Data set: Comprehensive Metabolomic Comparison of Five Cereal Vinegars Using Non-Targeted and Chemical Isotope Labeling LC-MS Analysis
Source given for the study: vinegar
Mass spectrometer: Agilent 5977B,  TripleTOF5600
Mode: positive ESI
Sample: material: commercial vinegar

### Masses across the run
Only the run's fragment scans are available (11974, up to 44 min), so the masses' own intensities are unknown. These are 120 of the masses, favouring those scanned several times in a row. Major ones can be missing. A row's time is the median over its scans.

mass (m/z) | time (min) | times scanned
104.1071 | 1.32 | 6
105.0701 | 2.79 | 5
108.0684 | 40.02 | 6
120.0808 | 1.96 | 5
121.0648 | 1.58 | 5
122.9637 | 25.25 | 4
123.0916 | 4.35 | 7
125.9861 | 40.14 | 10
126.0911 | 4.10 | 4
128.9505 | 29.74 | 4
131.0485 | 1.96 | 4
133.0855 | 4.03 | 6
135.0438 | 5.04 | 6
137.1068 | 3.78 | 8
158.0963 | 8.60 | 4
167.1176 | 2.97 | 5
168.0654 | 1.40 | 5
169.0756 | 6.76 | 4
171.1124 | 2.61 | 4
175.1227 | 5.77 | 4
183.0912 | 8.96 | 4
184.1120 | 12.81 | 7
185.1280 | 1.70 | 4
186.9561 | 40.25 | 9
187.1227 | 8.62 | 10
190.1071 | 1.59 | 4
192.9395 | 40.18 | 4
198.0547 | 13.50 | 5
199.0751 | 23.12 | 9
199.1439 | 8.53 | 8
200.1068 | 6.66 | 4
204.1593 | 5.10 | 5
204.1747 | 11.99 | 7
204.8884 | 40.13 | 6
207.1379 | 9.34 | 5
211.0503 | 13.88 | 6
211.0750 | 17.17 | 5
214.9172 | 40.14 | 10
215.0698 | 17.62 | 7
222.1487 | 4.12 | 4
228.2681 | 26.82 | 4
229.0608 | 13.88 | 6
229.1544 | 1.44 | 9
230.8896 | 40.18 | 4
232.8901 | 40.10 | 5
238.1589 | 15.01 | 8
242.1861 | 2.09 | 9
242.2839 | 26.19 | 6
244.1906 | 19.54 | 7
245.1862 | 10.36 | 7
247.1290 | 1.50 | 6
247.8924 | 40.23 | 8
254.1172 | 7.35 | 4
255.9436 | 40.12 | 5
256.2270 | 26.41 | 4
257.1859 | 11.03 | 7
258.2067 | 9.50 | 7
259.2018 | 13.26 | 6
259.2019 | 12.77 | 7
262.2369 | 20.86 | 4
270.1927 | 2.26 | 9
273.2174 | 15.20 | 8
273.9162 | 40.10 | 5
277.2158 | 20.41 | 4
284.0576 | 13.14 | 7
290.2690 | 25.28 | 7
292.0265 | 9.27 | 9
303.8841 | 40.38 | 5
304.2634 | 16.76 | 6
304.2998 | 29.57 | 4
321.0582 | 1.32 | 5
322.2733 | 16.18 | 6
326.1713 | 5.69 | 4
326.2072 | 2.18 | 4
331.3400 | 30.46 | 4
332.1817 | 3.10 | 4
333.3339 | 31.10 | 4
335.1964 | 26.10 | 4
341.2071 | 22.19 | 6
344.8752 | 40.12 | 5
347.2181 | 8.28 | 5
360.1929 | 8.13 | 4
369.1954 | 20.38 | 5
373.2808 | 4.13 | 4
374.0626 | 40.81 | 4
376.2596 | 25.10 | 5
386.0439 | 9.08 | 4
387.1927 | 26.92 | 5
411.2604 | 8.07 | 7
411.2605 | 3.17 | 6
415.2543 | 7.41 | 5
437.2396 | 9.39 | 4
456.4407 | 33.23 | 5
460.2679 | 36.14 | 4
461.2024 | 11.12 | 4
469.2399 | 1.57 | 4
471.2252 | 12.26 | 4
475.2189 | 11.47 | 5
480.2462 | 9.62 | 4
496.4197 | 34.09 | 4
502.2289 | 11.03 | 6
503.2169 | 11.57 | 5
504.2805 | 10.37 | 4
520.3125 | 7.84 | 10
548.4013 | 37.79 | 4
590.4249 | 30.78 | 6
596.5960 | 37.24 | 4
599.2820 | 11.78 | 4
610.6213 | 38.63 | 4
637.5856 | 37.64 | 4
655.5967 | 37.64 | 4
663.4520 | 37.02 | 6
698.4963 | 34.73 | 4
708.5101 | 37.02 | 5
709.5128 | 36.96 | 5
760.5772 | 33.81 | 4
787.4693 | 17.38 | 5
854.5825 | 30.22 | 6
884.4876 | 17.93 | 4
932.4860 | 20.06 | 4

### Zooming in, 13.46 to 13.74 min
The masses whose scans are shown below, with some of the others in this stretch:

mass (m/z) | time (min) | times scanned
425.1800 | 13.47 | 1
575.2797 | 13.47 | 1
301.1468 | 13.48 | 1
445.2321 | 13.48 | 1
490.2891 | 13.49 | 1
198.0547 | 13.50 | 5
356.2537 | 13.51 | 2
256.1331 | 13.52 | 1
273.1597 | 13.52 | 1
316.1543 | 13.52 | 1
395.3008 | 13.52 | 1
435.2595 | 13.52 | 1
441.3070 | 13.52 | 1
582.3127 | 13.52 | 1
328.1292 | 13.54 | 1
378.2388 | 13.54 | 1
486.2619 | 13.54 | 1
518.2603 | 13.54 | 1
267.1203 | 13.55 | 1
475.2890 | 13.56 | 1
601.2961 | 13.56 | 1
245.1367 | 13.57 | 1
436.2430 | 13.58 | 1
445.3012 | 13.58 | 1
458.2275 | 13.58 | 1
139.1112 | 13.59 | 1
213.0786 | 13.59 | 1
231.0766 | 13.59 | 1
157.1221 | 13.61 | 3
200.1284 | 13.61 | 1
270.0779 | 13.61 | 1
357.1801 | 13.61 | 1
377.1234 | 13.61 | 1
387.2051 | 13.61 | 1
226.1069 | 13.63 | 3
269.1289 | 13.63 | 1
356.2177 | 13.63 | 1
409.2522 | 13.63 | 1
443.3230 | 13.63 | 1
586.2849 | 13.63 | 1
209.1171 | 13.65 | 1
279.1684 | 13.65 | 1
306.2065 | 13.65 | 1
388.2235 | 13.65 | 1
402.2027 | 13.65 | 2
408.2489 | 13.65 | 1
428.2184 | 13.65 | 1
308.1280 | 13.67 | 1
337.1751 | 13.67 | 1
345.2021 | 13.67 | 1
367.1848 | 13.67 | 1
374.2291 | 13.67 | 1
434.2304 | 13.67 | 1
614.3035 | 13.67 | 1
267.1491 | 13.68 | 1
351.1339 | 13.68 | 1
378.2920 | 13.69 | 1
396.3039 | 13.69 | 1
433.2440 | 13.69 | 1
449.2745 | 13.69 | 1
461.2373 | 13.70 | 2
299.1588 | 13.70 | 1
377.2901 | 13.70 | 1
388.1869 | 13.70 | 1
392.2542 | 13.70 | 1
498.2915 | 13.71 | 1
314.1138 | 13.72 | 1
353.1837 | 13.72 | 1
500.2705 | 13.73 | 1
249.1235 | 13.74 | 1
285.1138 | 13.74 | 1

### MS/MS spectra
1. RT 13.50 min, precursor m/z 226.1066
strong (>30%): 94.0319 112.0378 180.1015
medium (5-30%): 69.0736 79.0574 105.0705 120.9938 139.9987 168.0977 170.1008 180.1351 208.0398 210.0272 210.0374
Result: Likely formula C11H15NO4 ([M+H]+, ion C11H16NO4+). Much of the strong signal is not assigned to this ion.

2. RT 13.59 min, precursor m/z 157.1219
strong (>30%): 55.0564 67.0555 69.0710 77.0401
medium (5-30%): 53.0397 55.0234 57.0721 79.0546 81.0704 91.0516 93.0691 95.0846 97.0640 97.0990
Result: Likely formula C9H16O2 ([M+H]+, ion C9H17O2+). Estimated probability 0.98.
Fragment ions: 53.0397 = C4H5+; 67.0555 = C5H7+ loss of C4H10O2; 69.0710 = C5H9+ loss of C4H8O2; 79.0546 = C6H7+; 81.0704 = C6H9+ loss of C3H8O2; 93.0691 = C7H9+; 95.0846 = C7H11+ loss of C2H6O2; 97.0640 = C6H9O+ loss of C3H8O
Candidates for C9H16O2 [M+H]+, with the chance of each: Delta-nonalactone, CCCCC1CCCC(=O)O1 0.47; -Nonanolactone, CCCCCC1CCC(=O)O1 0.11; 7-propyloxepan-2-one, CCCC1CCCCC(=O)O1 0.04; 8,8-dimethyloxocan-2-one, CC1(C)CCCCCC(=O)O1 0.03; none of these 0.35

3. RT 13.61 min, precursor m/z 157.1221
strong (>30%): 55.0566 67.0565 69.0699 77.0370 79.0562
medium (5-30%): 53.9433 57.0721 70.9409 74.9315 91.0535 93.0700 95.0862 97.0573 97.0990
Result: Composition C9H17O2+; not identified further. A better scan would help confirm this. Much of the strong signal is not assigned to this ion.

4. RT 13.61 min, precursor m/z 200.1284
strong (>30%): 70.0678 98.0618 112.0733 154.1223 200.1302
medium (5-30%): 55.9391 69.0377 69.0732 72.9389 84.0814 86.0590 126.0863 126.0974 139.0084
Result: Losses from the precursor: CH2O2 to 154.1223. Small ions: 86.0590 C4H8NO+, 84.0814 C5H10N+. No confident formula. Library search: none.

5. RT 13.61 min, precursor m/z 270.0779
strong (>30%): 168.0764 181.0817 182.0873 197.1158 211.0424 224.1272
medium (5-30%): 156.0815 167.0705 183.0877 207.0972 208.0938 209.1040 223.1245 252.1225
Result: Small ions: 156.0815 C11H10N+. No confident formula. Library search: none.

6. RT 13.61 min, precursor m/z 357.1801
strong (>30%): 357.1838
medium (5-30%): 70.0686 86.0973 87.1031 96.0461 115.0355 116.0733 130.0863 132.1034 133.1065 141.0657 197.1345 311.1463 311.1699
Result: Small ions: 141.0657 C6H9N2O2+, 86.0973 C5H12N+. No confident formula. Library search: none.

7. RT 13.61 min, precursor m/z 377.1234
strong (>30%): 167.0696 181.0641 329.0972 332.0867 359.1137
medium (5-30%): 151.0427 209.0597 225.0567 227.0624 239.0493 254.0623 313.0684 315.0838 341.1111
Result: Losses from the precursor: H2O to 359.1137. No confident formula. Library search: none.

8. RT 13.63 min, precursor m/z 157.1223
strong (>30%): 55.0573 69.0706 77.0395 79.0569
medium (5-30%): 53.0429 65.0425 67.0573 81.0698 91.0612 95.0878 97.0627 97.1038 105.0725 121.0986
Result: Small ions: 81.0698 C6H9+, 69.0706 C5H9+. No confident formula. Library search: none.

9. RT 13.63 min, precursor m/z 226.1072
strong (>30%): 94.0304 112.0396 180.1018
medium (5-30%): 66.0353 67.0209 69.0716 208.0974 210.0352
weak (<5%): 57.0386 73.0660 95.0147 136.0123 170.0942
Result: Likely formula C11H15NO4 ([M+H]+, ion C11H16NO4+). A better scan would help confirm this. Estimated probability 0.71.
Fragment ions: 112.0396 = C5H6NO2+; 180.1018 = C10H14NO2+ loss of CH2O2; 208.0974 = C11H14NO3+ loss of H2O

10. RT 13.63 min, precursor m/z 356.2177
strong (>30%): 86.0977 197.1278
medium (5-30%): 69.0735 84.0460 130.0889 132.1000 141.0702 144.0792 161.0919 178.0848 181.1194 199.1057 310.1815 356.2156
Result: Ion formula probably C17H30N3O5+. Estimated probability 0.80.
Fragment ions: 86.0977 = C5H12N+; 141.0702 = C11H9+; 161.0919 = C6H13N2O3+; 181.1194 = C6H17N2O4+; 197.1278 = C10H17N2O2+; 356.2156 = precursor

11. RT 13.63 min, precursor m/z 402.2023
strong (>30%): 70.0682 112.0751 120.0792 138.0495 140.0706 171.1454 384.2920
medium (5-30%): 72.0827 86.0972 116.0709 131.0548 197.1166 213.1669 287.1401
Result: Likely formula C21H27N3O5 ([M+H]+, ion C21H28N3O5+).

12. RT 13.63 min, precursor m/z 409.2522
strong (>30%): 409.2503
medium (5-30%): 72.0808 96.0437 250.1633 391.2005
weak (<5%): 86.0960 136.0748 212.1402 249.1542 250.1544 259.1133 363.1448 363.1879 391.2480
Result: Small ions: 86.0960 C5H12N+, 72.0808 C4H10N+. No confident formula. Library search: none.

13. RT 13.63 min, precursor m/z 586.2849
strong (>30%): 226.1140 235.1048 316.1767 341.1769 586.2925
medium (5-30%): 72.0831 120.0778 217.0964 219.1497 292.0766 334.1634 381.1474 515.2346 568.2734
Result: Losses from the precursor: H2O to 568.2734. No confident formula. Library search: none.

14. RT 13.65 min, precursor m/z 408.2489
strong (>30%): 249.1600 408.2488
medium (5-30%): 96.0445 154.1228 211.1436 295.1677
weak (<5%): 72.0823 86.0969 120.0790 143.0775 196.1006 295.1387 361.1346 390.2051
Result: Small ions: 86.0969 C5H12N+. Tentative formulas, best first: C21H34N3O5+ 0.12. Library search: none.

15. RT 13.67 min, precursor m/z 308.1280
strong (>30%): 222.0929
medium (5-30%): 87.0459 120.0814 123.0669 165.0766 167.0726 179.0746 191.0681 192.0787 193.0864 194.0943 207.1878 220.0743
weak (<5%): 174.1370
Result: Ion formula probably C19H18NO3+. Estimated probability 0.65.
Fragment ions: 120.0814 = C8H10N+; 167.0726 = C12H9N+•; 192.0787 = C11H12O3+•; 193.0864 = C11H13O3+; 222.0929 = C15H12NO+ loss of C4H6O2

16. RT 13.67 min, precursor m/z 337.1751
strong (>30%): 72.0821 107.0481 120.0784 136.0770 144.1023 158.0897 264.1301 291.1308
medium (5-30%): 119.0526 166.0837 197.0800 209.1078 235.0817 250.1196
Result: Ion formula probably C17H25N2O5+. Estimated probability 0.57. Likely class: Carboxylic acids and derivatives.
Fragment ions: 136.0770 = C8H10NO+; 144.1023 = C7H14NO2+; 197.0800 = C10H13O4+; 209.1078 = C14H13N2+; 250.1196 = C14H18O4+•
Candidates for C17H24N2O5 [M+H]+, with the chance of each: CC(NC(=O)OC(C)(C)C)C(=O)NC(Cc1ccccc1)C(=O)O 0.20; O=C(CCCCCCC(=O)NC(Cc1ccccc1)C(=O)O)NO 0.04; none of these 0.76

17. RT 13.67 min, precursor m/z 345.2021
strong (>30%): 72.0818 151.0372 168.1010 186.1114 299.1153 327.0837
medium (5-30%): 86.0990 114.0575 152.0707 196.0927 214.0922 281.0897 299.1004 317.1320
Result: Ion formula probably C16H29N2O6+.

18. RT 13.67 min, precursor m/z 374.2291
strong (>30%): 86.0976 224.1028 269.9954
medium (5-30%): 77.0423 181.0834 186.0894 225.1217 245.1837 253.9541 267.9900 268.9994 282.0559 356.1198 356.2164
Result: Ion formula probably C17H32N3O6+. Another ion of the same compound would help confirm this.

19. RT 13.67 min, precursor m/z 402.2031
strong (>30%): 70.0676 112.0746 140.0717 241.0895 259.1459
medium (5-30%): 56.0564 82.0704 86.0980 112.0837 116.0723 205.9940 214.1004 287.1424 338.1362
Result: Ion formula probably C21H28N3O5+. A better scan would help confirm this.

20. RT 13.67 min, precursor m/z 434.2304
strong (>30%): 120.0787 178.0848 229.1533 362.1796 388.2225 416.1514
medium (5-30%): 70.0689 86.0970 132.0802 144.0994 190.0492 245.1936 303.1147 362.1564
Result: Small ions: 86.0970 C5H12N+. No confident formula. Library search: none.

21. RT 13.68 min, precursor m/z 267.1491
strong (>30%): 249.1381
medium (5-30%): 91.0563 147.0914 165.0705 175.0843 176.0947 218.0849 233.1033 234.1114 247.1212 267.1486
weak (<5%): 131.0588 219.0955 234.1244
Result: Losses from the precursor: H2O to 249.1381. Tentative formulas, best first: C17H19N2O+ 0.97. If right, neutral C17H18N2O, [M+H]+. Under C17H19N2O+: fragments: 249.1381 C17H17N2+, 165.0705 C13H9+, 147.0914 C9H11N2+. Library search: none.

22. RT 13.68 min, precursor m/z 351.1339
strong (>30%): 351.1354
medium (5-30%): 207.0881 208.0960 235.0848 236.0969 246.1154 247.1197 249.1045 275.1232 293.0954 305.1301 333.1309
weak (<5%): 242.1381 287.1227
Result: Losses from the precursor: CH2O2 to 305.1301. No confident formula. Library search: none.

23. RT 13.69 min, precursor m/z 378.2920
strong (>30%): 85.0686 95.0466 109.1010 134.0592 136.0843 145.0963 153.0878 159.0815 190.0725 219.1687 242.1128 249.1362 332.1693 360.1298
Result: Small ions: 145.0963 C6H13N2O2+, 109.1010 C8H13+. No confident formula. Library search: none.

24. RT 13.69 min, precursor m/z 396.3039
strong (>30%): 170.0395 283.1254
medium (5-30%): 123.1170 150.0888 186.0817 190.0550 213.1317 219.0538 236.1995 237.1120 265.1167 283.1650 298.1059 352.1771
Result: Small ions: 123.1170 C9H15+. No confident formula. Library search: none.

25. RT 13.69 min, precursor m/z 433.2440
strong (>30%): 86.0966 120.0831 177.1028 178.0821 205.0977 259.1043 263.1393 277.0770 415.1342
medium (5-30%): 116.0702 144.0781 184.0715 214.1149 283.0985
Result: Ion formula probably C22H33N4O5+. Estimated probability 0.57.
Fragment ions: 86.0966 = C5H12N+; 116.0702 = C5H10NO2+; 177.1028 = C10H13N2O+; 178.0821 = C5H12N3O4+; 184.0715 = C7H10N3O3+; 205.0977 = C11H13N2O2+; 259.1043 = C9H15N4O5+; 263.1393 = C14H19N2O3+

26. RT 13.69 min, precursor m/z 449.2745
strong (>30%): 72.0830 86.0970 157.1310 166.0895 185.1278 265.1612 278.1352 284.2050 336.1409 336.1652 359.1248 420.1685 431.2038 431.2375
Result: Small ions: 86.0970 C5H12N+. No confident formula. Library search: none.

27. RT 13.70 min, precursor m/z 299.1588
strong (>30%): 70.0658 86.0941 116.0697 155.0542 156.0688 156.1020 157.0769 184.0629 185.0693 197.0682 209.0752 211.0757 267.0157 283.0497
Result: Small ions: 116.0697 C5H10NO2+, 70.0658 C4H8N+. Tentative formulas, best first: C14H23N2O5+ 0.14. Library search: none.

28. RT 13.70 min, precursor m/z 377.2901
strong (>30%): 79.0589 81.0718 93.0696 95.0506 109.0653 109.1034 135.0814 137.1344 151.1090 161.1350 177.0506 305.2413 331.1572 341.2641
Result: Small ions: 135.0814 C9H11O+, 93.0696 C7H9+. No confident formula. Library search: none.

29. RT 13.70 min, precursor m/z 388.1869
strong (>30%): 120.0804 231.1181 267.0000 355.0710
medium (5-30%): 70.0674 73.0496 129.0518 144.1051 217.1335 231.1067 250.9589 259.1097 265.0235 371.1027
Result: Small ions: 120.0804 C8H10N+. No confident formula. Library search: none.

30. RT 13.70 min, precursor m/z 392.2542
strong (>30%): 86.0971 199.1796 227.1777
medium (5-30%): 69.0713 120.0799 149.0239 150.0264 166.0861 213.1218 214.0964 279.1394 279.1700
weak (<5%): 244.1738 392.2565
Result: [M+H]+ of C21H33N3O4; a weak lead is Leu-Leu-Phe, CC(C)CC(N)C(=O)NC(CC(C)C)C(=O)NC(Cc1ccccc1)C(=O)O or something close to it. Estimated probability 0.52. Likely class: Polypeptides.
Fragment ions: 86.0971 = C5H12N+; 120.0799 = C8H10N+; 149.0239 = C8H5O3+; 166.0861 = C9H12NO2+; 199.1796 = C11H23N2O+; 214.0964 = C12H12N3O+; 279.1700 = C15H23N2O3+; 392.2565 = precursor
Candidates for C21H33N3O4 [M+H]+, with the chance of each: Leu-Leu-Phe, CC(C)CC(N)C(=O)NC(CC(C)C)C(=O)NC(Cc1ccccc1)C(=O)O 0.11; Ile-Leu-Phe, CCC(C)C(N)C(=O)NC(CC(C)C)C(=O)NC(Cc1ccccc1)C(=O)O 0.05; Leu-Ile-Phe, CCC(C)C(NC(=O)C(N)CC(C)C)C(=O)NC(Cc1ccccc1)C(=O)O 0.05; Ile-Ile-Phe, CCC(C)C(N)C(=O)NC(C(=O)NC(Cc1ccccc1)C(=O)O)C(C)CC 0.04; none of these 0.75

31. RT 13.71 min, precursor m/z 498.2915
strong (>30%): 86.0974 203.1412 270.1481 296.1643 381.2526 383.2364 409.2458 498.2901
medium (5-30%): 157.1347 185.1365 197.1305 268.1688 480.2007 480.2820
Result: Ion formula probably C23H40N5O7+. Estimated probability 0.77.
Fragment ions: 86.0974 = C5H12N+; 157.1347 = C8H17N2O+; 203.1412 = C12H17N3+•; 296.1643 = C16H24O5+•; 409.2458 = C20H33N4O5+ loss of C3H7NO2; 480.2820 = C23H38N5O6+ loss of H2O; 498.2901 = precursor

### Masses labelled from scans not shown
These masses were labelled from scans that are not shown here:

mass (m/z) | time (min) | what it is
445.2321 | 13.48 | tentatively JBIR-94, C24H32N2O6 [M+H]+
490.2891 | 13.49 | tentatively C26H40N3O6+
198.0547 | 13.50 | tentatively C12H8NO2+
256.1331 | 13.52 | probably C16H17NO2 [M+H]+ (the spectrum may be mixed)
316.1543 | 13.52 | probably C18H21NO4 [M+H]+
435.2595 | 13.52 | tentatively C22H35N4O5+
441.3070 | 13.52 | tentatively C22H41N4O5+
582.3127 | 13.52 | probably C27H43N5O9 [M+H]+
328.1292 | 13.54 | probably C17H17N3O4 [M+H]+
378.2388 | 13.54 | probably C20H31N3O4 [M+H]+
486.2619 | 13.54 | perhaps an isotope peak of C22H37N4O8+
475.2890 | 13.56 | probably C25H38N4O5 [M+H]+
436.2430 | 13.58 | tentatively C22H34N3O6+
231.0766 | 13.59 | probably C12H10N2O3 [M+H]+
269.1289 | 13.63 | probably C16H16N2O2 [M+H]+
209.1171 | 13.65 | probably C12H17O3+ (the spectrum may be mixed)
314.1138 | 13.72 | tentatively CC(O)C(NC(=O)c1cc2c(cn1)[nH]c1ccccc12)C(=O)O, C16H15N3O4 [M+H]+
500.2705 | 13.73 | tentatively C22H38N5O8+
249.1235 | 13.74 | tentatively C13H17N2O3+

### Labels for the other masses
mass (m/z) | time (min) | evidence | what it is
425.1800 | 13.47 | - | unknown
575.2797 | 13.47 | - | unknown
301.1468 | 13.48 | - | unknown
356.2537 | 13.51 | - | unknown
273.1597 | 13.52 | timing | probably [M+NH4]+ of the molecule that gives 256.1331 (C16H17NO2)
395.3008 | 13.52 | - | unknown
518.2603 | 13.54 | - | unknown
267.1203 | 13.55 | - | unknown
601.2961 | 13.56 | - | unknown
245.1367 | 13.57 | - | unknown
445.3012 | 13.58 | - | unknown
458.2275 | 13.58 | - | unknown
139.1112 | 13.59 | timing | probably [M+H-H2O]+ of the molecule that gives 157.1221 (C9H16O2)
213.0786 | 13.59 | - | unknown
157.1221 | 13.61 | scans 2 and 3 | probably C9H16O2 [M+H]+
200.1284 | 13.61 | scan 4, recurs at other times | unknown (perhaps background, or a peak's tail)
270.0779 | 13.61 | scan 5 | unknown
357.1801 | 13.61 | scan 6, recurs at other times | unknown (perhaps background, or a peak's tail)
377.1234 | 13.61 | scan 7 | unknown
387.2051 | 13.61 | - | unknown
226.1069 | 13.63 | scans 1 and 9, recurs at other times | probably C11H15NO4 [M+H]+ (the spectrum may be mixed) (perhaps background, or a peak's tail)
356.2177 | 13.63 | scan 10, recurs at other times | tentatively C17H30N3O5+ (perhaps background, or a peak's tail)
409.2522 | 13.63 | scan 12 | unknown
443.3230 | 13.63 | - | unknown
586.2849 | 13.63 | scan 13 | unknown
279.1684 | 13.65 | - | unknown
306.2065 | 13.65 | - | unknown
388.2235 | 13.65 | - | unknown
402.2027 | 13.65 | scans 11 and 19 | probably C21H27N3O5 [M+H]+
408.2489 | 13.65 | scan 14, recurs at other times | unknown (perhaps background, or a peak's tail)
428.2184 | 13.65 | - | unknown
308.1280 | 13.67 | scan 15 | tentatively C19H18NO3+
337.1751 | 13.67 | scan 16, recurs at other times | tentatively C17H25N2O5+ (perhaps background, or a peak's tail)
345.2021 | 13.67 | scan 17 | tentatively C16H29N2O6+
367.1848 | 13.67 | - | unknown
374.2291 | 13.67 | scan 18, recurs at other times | tentatively C17H32N3O6+ (perhaps background, or a peak's tail)
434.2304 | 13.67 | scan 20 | unknown
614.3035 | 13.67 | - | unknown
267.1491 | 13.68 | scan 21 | unknown
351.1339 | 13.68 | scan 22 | unknown
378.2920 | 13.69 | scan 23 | unknown
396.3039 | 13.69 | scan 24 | unknown
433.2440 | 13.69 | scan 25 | tentatively C22H33N4O5+
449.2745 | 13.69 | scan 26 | unknown
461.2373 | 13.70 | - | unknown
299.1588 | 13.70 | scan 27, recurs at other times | unknown (perhaps background, or a peak's tail)
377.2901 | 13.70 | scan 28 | unknown
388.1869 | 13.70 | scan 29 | unknown
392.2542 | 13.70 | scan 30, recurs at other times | tentatively Leu-Leu-Phe or an isomer, C21H33N3O4 [M+H]+ (perhaps background, or a peak's tail)
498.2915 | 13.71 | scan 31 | tentatively C23H40N5O7+
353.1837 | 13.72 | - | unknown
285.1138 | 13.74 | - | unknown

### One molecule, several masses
- At 13.52 min, 2 masses probably come from one molecule, C16H17NO2: 256.1331 [M+H]+ and 273.1597 [M+NH4]+.
- At 13.61 min, 2 masses probably come from one molecule, C9H16O2: 157.1221 [M+H]+ and 139.1112 [M+H-H2O]+.